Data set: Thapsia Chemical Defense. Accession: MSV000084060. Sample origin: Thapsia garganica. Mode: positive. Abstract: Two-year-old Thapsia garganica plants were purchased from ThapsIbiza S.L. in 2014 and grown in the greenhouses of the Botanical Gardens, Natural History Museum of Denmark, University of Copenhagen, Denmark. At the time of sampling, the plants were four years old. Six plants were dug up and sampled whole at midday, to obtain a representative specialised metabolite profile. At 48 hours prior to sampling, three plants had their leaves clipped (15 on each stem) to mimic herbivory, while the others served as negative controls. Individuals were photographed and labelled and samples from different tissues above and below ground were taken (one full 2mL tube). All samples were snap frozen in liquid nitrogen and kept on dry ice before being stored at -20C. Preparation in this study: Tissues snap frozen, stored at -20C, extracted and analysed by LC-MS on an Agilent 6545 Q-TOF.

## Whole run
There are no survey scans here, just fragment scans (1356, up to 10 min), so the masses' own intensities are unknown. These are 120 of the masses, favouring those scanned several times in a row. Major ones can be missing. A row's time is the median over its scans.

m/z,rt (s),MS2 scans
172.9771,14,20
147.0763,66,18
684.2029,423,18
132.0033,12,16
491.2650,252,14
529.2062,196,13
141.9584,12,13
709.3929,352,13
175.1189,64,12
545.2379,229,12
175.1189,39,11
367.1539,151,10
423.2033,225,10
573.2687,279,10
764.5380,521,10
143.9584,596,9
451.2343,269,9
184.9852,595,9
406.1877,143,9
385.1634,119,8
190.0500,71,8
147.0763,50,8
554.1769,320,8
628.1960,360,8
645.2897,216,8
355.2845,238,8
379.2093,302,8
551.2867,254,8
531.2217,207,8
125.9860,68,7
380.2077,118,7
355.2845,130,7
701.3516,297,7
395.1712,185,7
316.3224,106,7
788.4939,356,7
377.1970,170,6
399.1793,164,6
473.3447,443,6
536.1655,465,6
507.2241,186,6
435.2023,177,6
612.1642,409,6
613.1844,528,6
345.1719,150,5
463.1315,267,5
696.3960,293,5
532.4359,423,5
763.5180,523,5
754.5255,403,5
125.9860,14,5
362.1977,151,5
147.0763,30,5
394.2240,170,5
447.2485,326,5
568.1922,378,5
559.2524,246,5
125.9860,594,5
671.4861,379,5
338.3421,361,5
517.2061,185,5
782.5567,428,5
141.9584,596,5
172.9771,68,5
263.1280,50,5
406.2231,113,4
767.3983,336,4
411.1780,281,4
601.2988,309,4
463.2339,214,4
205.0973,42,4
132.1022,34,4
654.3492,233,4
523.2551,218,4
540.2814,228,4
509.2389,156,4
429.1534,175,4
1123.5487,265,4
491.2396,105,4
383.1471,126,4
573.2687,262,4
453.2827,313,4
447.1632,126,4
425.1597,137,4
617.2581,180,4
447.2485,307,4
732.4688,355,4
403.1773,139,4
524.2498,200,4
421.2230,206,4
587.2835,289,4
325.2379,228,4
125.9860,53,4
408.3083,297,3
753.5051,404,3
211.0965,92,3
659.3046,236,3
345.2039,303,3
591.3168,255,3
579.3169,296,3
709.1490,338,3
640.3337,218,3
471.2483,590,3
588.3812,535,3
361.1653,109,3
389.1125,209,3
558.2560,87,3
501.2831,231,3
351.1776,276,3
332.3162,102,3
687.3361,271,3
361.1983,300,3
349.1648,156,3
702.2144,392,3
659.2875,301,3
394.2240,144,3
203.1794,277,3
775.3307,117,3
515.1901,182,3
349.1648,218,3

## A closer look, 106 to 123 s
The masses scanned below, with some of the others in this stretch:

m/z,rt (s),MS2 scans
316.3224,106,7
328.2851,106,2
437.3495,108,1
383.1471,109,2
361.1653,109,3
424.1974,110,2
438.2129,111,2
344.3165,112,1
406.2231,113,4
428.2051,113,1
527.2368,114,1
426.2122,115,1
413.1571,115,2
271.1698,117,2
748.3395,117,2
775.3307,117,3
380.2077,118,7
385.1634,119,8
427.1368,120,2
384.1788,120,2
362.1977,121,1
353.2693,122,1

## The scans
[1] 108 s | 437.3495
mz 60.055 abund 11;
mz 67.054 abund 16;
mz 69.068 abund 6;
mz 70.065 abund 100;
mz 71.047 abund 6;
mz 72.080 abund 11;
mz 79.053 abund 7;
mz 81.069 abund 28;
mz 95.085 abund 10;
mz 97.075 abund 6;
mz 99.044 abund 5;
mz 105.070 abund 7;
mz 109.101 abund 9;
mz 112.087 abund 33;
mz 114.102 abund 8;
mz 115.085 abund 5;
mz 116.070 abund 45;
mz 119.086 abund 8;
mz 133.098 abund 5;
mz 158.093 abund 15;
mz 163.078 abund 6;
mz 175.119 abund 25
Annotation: Likely formula C24H44N4O3 ([M+H]+, ion C24H45N4O3+). Estimated probability 0.95. Likely class: Carboxylic acids and derivatives.
Peak assignments:
m/z 67.054 C5H7+
m/z 70.065 C4H8N+
m/z 72.080 C4H10N+
m/z 79.053 C6H7+
m/z 81.069 C6H9+
m/z 95.085 C7H11+
m/z 99.044 C5H7O2+
m/z 105.070 C8H9+
m/z 109.101 C8H13+
m/z 112.087 C5H10N3+
m/z 114.102 C5H12N3+
m/z 116.070 C5H10NO2+
m/z 119.086 C9H11+
m/z 133.098 C5H13N2O2+
m/z 158.093 C6H12N3O2+
m/z 175.119 C6H15N4O2+

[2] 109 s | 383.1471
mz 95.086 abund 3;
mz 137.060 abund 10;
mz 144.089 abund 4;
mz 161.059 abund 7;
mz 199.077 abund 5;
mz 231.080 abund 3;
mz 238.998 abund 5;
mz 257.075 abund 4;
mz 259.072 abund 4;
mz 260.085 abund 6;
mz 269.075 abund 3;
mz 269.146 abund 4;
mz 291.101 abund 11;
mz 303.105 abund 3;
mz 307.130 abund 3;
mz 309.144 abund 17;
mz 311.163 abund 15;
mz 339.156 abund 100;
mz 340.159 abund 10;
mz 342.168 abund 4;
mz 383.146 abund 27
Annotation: Best ion formula, uncertain: C20H24NaO6+. A better scan would help confirm this. Estimated probability 0.78.
Peak assignments:
m/z 137.060 C8H9O2+
m/z 161.059 C10H9O2+
m/z 291.101 C19H15O3+
m/z 309.144 C18H22NaO3+ (C2H2O3 lost)
m/z 339.156 C19H24NaO4+ (CO2 lost)
m/z 383.146 C20H24NaO6+ precursor

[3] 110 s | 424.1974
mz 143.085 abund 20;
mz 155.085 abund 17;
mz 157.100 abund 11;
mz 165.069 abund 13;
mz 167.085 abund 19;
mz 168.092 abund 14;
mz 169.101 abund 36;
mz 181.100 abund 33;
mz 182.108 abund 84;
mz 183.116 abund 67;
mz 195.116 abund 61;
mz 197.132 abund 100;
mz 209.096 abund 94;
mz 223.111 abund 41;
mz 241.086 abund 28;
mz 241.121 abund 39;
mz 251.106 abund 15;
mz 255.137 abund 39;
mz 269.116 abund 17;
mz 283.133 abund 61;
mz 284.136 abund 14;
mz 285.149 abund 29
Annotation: Reads as calcium adduct ion (CaC17H36O9+). Estimated probability 0.56.

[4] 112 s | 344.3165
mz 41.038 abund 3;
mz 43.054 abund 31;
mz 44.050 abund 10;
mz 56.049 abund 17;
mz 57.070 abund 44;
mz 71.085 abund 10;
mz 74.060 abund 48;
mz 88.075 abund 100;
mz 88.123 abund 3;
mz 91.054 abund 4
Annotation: Likely formula C20H41NO3 ([M+H]+, ion C20H42NO3+). Estimated probability 0.83.
Peak assignments:
m/z 43.054 C3H7+
m/z 44.050 C2H6N+
m/z 56.049 C3H6N+
m/z 57.070 C4H9+
m/z 71.085 C5H11+
m/z 74.060 C3H8NO+
m/z 88.075 C4H10NO+

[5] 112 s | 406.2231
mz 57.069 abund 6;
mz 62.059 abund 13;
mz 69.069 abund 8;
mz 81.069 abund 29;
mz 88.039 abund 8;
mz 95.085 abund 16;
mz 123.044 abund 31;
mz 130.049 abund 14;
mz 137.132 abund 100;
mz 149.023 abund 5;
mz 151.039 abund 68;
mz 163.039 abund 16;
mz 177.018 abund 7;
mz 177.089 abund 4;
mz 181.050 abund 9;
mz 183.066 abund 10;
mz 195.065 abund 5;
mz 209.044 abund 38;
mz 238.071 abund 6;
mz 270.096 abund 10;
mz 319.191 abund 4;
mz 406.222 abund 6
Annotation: Likely formula C22H31NO6 ([M+H]+, ion C22H32NO6+). Estimated probability 0.98. Likely class: Prenol lipids.
Peak assignments:
m/z 57.069 C4H9+
m/z 62.059 C2H8NO+
m/z 69.069 C5H9+
m/z 81.069 C6H9+
m/z 88.039 C3H6NO2+
m/z 95.085 C7H11+
m/z 123.044 C7H7O2+
m/z 130.049 C5H8NO3+
m/z 137.132 C10H17+
m/z 149.023 C8H5O3+
m/z 151.039 C8H7O3+
m/z 163.039 C9H7O3+
m/z 177.018 C9H5O4+
m/z 181.050 C9H9O4+
m/z 183.066 C9H11O4+
m/z 195.065 C10H11O4+
m/z 209.044 C10H9O5+
m/z 238.071 C11H12NO5+
m/z 270.096 C12H16NO6+
m/z 319.191 C19H27O4+ (C3H5NO2 lost)
m/z 406.222 C22H32NO6+ precursor

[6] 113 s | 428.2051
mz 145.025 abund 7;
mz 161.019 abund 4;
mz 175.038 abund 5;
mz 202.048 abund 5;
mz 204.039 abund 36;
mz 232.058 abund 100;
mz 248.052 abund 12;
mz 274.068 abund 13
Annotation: Elutes with scan 5, and together they fit one molecule, C22H31NO6, as [M+H]+ there and [M+Na]+ here. So this ion is probably C22H31NNaO6+.
Peak assignments:
m/z 145.025 C7H6NaO2+
m/z 175.038 C10H7O3+
m/z 202.048 C9H9NNaO3+
m/z 204.039 C9H9NaO4+•
m/z 232.058 C10H11NNaO4+
m/z 248.052 C10H11NNaO5+
m/z 274.068 C12H13NNaO5+

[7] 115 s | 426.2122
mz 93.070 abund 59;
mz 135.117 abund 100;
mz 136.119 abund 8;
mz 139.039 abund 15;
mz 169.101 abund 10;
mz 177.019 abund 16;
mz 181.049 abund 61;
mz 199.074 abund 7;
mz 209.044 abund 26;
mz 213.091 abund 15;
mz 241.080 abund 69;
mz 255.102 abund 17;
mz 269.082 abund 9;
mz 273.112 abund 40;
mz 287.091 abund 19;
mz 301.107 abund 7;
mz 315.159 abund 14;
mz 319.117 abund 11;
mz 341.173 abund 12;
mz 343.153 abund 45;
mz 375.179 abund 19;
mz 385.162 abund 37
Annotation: Best ion formula, uncertain: C21H32NO8+. Estimated probability 0.78.
Peak assignments:
m/z 93.070 C7H9+
m/z 135.117 C10H15+
m/z 139.039 C7H7O3+
m/z 169.101 C13H13+
m/z 177.019 C9H5O4+
m/z 181.049 C9H9O4+
m/z 199.074 C13H11O2+
m/z 209.044 C10H9O5+
m/z 213.091 C14H13O2+
m/z 315.159 C19H23O4+
m/z 343.153 C20H23O5+

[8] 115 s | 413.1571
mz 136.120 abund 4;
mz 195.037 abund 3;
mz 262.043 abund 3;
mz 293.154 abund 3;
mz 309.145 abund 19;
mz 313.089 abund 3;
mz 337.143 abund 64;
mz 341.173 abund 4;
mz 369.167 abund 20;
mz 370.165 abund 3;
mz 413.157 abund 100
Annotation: Likely formula C21H26O7 ([M+Na]+, ion C21H26NaO7+). Estimated probability 0.93.
Peak assignments:
m/z 293.154 C20H21O2+
m/z 309.145 C18H22NaO3+
m/z 369.167 C20H26NaO5+ (CO2 lost)
m/z 413.157 C21H26NaO7+ precursor

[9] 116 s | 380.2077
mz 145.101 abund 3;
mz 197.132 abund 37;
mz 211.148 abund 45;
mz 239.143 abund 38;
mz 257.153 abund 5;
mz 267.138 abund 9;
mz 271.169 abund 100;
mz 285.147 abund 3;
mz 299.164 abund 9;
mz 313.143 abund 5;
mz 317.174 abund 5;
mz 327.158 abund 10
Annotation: Likely formula C20H26O6 ([M+NH4]+, ion C20H30NO6+). Estimated probability 0.78.
Peak assignments:
m/z 197.132 C15H17+
m/z 211.148 C16H19+
m/z 239.143 C17H19O+
m/z 257.153 C17H21O2+
m/z 267.138 C18H19O2+
m/z 271.169 C18H23O2+
m/z 299.164 C19H23O3+
m/z 313.143 C19H21O4+
m/z 317.174 C19H25O4+ (CH5NO2 lost)
m/z 327.158 C20H23O4+ (2 H2O + NH3 lost)

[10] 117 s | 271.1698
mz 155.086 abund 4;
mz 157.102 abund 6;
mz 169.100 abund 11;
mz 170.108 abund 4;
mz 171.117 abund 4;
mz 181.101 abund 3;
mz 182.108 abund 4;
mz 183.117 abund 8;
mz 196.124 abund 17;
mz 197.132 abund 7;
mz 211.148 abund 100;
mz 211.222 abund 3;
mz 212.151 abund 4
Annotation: Best ion formula, uncertain: C18H23O2+. Estimated probability 0.66.
Peak assignments:
m/z 157.102 C12H13+
m/z 169.100 C13H13+
m/z 183.117 C14H15+ (C4H8O2 lost)
m/z 196.124 C15H16+•
m/z 197.132 C15H17+ (C3H6O2 lost)
m/z 211.148 C16H19+ (C2H4O2 lost)

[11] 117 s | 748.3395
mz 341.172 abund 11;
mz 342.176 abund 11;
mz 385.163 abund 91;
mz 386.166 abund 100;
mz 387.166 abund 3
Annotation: Ranked ion formulas (unconfirmed): C34H54NO17+, score 0.41. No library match.

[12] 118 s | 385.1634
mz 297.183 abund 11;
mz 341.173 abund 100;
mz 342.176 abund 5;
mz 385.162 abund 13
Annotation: Appears at about the same time as scan 9, and the two masses fit one molecule, C20H26O6, as [M+NH4]+ there and [M+Na]+ here. That would make the ion C20H26NaO6+.
Peak assignments:
m/z 341.173 C19H26NaO4+ (CO2 lost)
m/z 385.162 C20H26NaO6+ precursor

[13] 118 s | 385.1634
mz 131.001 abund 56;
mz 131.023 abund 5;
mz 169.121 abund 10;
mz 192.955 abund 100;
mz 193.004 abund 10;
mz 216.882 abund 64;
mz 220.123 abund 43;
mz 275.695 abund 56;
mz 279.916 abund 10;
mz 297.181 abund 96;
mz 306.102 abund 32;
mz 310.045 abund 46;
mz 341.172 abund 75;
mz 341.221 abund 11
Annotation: Elutes with scan 9, and the two masses fit one molecule, C20H26O6, as [M+NH4]+ there and [M+Na]+ here. So this ion is probably C20H26NaO6+.

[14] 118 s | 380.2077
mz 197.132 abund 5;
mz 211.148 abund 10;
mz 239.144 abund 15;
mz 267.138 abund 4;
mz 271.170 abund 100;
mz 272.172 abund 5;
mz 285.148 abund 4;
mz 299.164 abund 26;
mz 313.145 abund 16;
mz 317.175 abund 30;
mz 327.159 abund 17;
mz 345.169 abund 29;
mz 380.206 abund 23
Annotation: Likely formula C20H26O6 ([M+NH4]+, ion C20H30NO6+). Estimated probability 0.70.
Peak assignments:
m/z 197.132 C15H17+
m/z 211.148 C16H19+
m/z 239.144 C17H19O+
m/z 271.170 C18H23O2+
m/z 285.148 C18H21O3+
m/z 299.164 C19H23O3+
m/z 313.145 C19H21O4+
m/z 317.175 C19H25O4+ (CH5NO2 lost)
m/z 327.159 C20H23O4+ (2 H2O + NH3 lost)
m/z 345.169 C20H25O5+ (H2O + NH3 lost)
m/z 380.206 C20H30NO6+ precursor
Chance of each structure for C20H26O6 [M+NH4]+:
C=CC1(C)CCC2C(C)(C)C3C=C(CC(=O)OC)C2(OC3=O)C1C(=O)O (16%)
gibberellin A25, C=C1CC23CC1CCC2C1(C(=O)O)CCCC(C)(C(=O)O)C1C3C(=O)O (9%)
C=C1CC23CC1CCC2C12CC(OC)C(O)C(C)(C(=O)O1)C2C3C(=O)O (7%)
not listed (68%)

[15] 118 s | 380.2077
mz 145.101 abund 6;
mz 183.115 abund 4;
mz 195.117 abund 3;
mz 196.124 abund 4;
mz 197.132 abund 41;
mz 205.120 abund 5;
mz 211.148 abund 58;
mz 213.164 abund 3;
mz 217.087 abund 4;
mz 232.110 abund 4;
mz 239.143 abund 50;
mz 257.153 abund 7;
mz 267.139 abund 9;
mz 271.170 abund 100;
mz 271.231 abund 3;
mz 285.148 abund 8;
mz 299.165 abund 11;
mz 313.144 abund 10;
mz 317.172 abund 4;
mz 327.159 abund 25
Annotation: Likely formula C20H26O6 ([M+NH4]+, ion C20H30NO6+). Estimated probability 0.77.
Peak assignments:
m/z 145.101 C11H13+
m/z 197.132 C15H17+
m/z 205.120 C13H17O2+
m/z 211.148 C16H19+
m/z 232.110 C17H14N+
m/z 239.143 C17H19O+
m/z 257.153 C17H21O2+
m/z 267.139 C18H19O2+
m/z 271.170 C18H23O2+
m/z 285.148 C18H21O3+
m/z 299.165 C19H23O3+
m/z 313.144 C19H21O4+
m/z 317.172 C19H25O4+ (CH5NO2 lost)
m/z 327.159 C20H23O4+ (2 H2O + NH3 lost)

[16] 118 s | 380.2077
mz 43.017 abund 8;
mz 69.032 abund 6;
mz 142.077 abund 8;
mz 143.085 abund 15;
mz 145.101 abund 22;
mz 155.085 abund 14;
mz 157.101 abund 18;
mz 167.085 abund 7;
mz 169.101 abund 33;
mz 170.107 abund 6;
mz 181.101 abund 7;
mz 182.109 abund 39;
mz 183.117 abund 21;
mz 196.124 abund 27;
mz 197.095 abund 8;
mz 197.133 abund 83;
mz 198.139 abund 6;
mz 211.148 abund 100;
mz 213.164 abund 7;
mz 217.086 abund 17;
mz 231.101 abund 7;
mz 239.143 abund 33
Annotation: Best ion formula, uncertain: C20H30NO6+. Estimated probability 0.56.
Peak assignments:
m/z 43.017 C2H3O+
m/z 69.032 C4H5O+
m/z 143.085 C11H11+
m/z 145.101 C11H13+
m/z 155.085 C12H11+
m/z 157.101 C12H13+
m/z 167.085 C13H11+
m/z 169.101 C13H13+
m/z 181.101 C14H13+
m/z 182.109 C14H14+•
m/z 183.117 C14H15+
m/z 196.124 C15H16+•
m/z 197.095 C14H13O+
m/z 197.133 C15H17+
m/z 211.148 C16H19+
m/z 213.164 C16H21+
m/z 217.086 C13H13O3+
m/z 231.101 C14H15O3+
m/z 239.143 C17H19O+

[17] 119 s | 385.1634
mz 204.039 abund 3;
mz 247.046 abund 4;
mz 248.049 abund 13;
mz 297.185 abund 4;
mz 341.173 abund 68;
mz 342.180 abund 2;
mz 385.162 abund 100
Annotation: Elutes with scan 9, and the two masses fit one molecule, C20H26O6, as [M+NH4]+ there and [M+Na]+ here. That would make the ion C20H26NaO6+.
Peak assignments:
m/z 341.173 C19H26NaO4+ (CO2 lost)
m/z 385.162 C20H26NaO6+ precursor
Chance of each structure for C20H26O6 [M+Na]+:
Eremantholide B, CCC(C)C1(O)OC2CC3(C)OC(=CC3=O)C(C)=CC3OC(=O)C1(C)C32 (18%)
not listed (82%)

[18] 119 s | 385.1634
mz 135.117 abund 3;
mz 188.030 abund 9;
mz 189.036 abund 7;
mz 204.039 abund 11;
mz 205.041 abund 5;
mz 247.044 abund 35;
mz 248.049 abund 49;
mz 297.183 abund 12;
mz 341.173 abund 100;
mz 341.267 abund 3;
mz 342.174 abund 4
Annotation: Comes out with scan 9, and the two masses fit one molecule, C20H26O6, as [M+NH4]+ there and [M+Na]+ here. So this ion is probably C20H26NaO6+.
Peak assignments:
m/z 189.036 C5H10NaO6+
m/z 204.039 C9H9NaO4+•
m/z 341.173 C19H26NaO4+ (CO2 lost)

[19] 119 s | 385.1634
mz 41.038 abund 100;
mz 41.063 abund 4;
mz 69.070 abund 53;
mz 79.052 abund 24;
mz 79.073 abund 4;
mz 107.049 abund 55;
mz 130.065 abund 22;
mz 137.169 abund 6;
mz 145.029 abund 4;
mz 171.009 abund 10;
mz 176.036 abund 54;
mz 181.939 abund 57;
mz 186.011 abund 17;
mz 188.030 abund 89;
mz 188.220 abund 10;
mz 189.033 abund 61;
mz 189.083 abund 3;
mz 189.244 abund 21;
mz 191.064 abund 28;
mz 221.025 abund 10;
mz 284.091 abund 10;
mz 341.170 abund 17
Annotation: Comes out with scan 9, and the two masses fit one molecule, C20H26O6, as [M+NH4]+ there and [M+Na]+ here. The ion is then C20H26NaO6+.
Peak assignments:
m/z 41.038 C3H5+
m/z 69.070 C5H9+
m/z 107.049 C7H7O+
m/z 188.030 C7H8O6+•
m/z 341.170 C19H26NaO4+ (CO2 lost)
Chance of each structure for C20H26O6 [M+Na]+:
Eremantholide B, CCC(C)C1(O)OC2CC3(C)OC(=CC3=O)C(C)=CC3OC(=O)C1(C)C32 (18%)
not listed (82%)

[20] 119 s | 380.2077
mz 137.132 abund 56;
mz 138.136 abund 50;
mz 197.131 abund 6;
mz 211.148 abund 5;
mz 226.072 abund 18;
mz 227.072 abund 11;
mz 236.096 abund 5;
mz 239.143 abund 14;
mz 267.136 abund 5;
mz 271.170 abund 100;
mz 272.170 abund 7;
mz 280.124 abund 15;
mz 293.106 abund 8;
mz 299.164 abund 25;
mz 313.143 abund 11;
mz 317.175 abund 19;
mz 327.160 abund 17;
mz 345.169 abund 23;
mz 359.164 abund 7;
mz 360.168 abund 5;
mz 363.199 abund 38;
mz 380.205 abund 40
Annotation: Best ion formula, uncertain: C20H30NO6+. Estimated probability 0.78.
Peak assignments:
m/z 137.132 C10H17+
m/z 197.131 C15H17+
m/z 211.148 C16H19+
m/z 226.072 C10H12NO5+
m/z 239.143 C17H19O+
m/z 267.136 C18H19O2+
m/z 271.170 C18H23O2+
m/z 299.164 C19H23O3+
m/z 313.143 C19H21O4+
m/z 317.175 C19H25O4+ (CH5NO2 lost)
m/z 327.160 C20H23O4+ (2 H2O + NH3 lost)
m/z 345.169 C20H25O5+ (H2O + NH3 lost)
m/z 380.205 C20H30NO6+ precursor

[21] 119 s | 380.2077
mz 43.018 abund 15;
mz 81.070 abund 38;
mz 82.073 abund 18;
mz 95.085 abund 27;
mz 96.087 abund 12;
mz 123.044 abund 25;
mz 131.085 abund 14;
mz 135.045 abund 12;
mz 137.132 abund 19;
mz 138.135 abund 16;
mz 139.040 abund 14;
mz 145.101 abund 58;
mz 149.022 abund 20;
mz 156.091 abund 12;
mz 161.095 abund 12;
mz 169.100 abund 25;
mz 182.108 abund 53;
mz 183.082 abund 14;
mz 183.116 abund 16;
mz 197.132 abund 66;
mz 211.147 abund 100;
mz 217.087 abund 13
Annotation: Best ion formula, uncertain: C20H30NO6+. Estimated probability 0.76.
Peak assignments:
m/z 43.018 C2H3O+
m/z 81.070 C6H9+
m/z 95.085 C7H11+
m/z 123.044 C7H7O2+
m/z 131.085 C10H11+
m/z 135.045 C8H7O2+
m/z 137.132 C10H17+
m/z 145.101 C11H13+
m/z 161.095 C11H13O+
m/z 169.100 C13H13+
m/z 182.108 C14H14+•
m/z 183.116 C14H15+
m/z 197.132 C15H17+
m/z 211.147 C16H19+
m/z 217.087 C13H13O3+

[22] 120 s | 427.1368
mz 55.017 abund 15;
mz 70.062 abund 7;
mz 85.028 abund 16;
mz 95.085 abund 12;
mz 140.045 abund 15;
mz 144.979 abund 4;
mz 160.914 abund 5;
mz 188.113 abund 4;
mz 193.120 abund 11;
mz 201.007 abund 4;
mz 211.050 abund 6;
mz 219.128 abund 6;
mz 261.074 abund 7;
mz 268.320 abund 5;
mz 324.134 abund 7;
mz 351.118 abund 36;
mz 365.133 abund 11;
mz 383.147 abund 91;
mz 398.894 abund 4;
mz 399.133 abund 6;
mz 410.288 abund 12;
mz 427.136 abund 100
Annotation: Best ion formula, uncertain: C21H24NaO8+. Estimated probability 0.60.
Peak assignments:
m/z 55.017 C3H3O+
m/z 85.028 C4H5O2+
m/z 95.085 C7H11+
m/z 140.045 C7H8O3+•
m/z 193.120 C10H18NaO2+
m/z 351.118 C19H20NaO5+ (C2H4O3 lost)
m/z 365.133 C20H22NaO5+ (CH2O3 lost)
m/z 383.147 C20H24NaO6+ (CO2 lost)
m/z 427.136 C21H24NaO8+ precursor

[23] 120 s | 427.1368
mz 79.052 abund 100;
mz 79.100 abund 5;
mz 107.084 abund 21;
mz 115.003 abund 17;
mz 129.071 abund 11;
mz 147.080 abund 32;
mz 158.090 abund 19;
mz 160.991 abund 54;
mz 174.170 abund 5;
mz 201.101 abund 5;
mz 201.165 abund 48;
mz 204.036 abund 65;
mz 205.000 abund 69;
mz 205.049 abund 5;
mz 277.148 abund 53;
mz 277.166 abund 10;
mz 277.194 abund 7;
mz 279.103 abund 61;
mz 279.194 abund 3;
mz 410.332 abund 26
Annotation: Best ion formula, uncertain: C21H24NaO8+. A better scan would help confirm this.

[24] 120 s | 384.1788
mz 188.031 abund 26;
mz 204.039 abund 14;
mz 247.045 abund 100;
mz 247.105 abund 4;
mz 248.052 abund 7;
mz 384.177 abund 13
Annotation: Likely formula C20H27NO5 ([M+Na]+, ion C20H27NNaO5+). Estimated probability 0.73.
Peak assignments:
m/z 188.031 C8H7NNaO3+
m/z 204.039 C9H9NaO4+•
m/z 248.052 C10H11NNaO5+
m/z 384.177 C20H27NNaO5+ precursor

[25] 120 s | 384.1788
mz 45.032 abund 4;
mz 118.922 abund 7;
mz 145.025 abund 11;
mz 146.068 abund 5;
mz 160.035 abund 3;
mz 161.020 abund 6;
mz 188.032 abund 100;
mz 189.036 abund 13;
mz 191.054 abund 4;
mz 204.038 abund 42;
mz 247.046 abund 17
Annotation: Best ion formula, uncertain: C20H27NNaO5+. A better scan would help confirm this. Estimated probability 0.72.
Peak assignments:
m/z 145.025 C7H6NaO2+
m/z 161.020 C7H6NaO3+
m/z 188.032 C8H7NNaO3+
m/z 204.038 C9H9NaO4+•

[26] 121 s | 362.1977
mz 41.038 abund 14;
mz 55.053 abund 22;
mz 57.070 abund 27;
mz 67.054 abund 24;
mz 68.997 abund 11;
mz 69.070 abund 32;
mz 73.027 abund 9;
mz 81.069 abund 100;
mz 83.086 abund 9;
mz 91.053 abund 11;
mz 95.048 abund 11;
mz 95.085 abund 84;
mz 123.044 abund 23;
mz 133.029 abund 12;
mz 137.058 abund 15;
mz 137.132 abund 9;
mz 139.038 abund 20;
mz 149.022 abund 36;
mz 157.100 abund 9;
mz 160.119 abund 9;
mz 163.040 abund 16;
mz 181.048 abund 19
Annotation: Elutes with scan 24, and the two masses fit one molecule, C20H27NO5, as [M+Na]+ there and [M+H]+ here. That would make the ion C20H28NO5+.
Peak assignments:
m/z 41.038 C3H5+
m/z 55.053 C4H7+
m/z 57.070 C4H9+
m/z 67.054 C5H7+
m/z 68.997 C3HO2+
m/z 69.070 C5H9+
m/z 73.027 C3H5O2+
m/z 81.069 C6H9+
m/z 83.086 C6H11+
m/z 91.053 C7H7+
m/z 95.048 C6H7O+
m/z 95.085 C7H11+
m/z 123.044 C7H7O2+
m/z 133.029 C8H5O2+
m/z 137.058 C8H9O2+
m/z 137.132 C10H17+
m/z 139.038 C7H7O3+
m/z 149.022 C8H5O3+
m/z 163.040 C9H7O3+
m/z 181.048 C9H9O4+

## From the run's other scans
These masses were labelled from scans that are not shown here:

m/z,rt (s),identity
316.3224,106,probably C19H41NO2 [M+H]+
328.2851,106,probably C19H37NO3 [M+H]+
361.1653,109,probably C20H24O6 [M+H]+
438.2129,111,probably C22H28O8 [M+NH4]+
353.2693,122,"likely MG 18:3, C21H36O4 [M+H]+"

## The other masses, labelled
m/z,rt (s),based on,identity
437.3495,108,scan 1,probably C24H44N4O3 [M+H]+
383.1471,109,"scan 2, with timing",probably [M+Na]+ of the molecule that gives 361.1653 (C20H24O6)
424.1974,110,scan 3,probably a calcium adduct ion
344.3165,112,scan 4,probably C20H41NO3 [M+H]+
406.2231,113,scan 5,probably C22H31NO6 [M+H]+
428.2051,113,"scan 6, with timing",probably [M+Na]+ of the molecule that gives 406.2231 (C22H31NO6)
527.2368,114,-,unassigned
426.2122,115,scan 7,tentatively C21H32NO8+
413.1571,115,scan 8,probably C21H26O7 [M+Na]+
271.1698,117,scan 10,tentatively C18H23O2+
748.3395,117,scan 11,unassigned
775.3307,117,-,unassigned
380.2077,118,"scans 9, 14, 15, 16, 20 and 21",probably C20H26O6 [M+NH4]+
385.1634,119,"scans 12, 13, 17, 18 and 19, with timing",probably [M+Na]+ of the molecule that gives 380.2077 (C20H26O6)
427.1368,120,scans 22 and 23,tentatively C21H24NaO8+
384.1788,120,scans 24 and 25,probably C20H27NO5 [M+Na]+
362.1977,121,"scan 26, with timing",probably [M+H]+ of the molecule that gives 384.1788 (C20H27NO5)

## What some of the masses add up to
- At 109 s, 2 masses probably come from one molecule, C20H24O6: 361.1653 [M+H]+ and 383.1471 [M+Na]+.
- At 113 s, 2 masses probably come from one molecule, C22H31NO6: 406.2231 [M+H]+ and 428.2051 [M+Na]+.
- At 118 s, 2 masses probably come from one molecule, C20H26O6: 380.2077 [M+NH4]+ and 385.1634 [M+Na]+.
- At 120 s, 2 masses probably come from one molecule, C20H27NO5: 384.1788 [M+Na]+ and 362.1977 [M+H]+.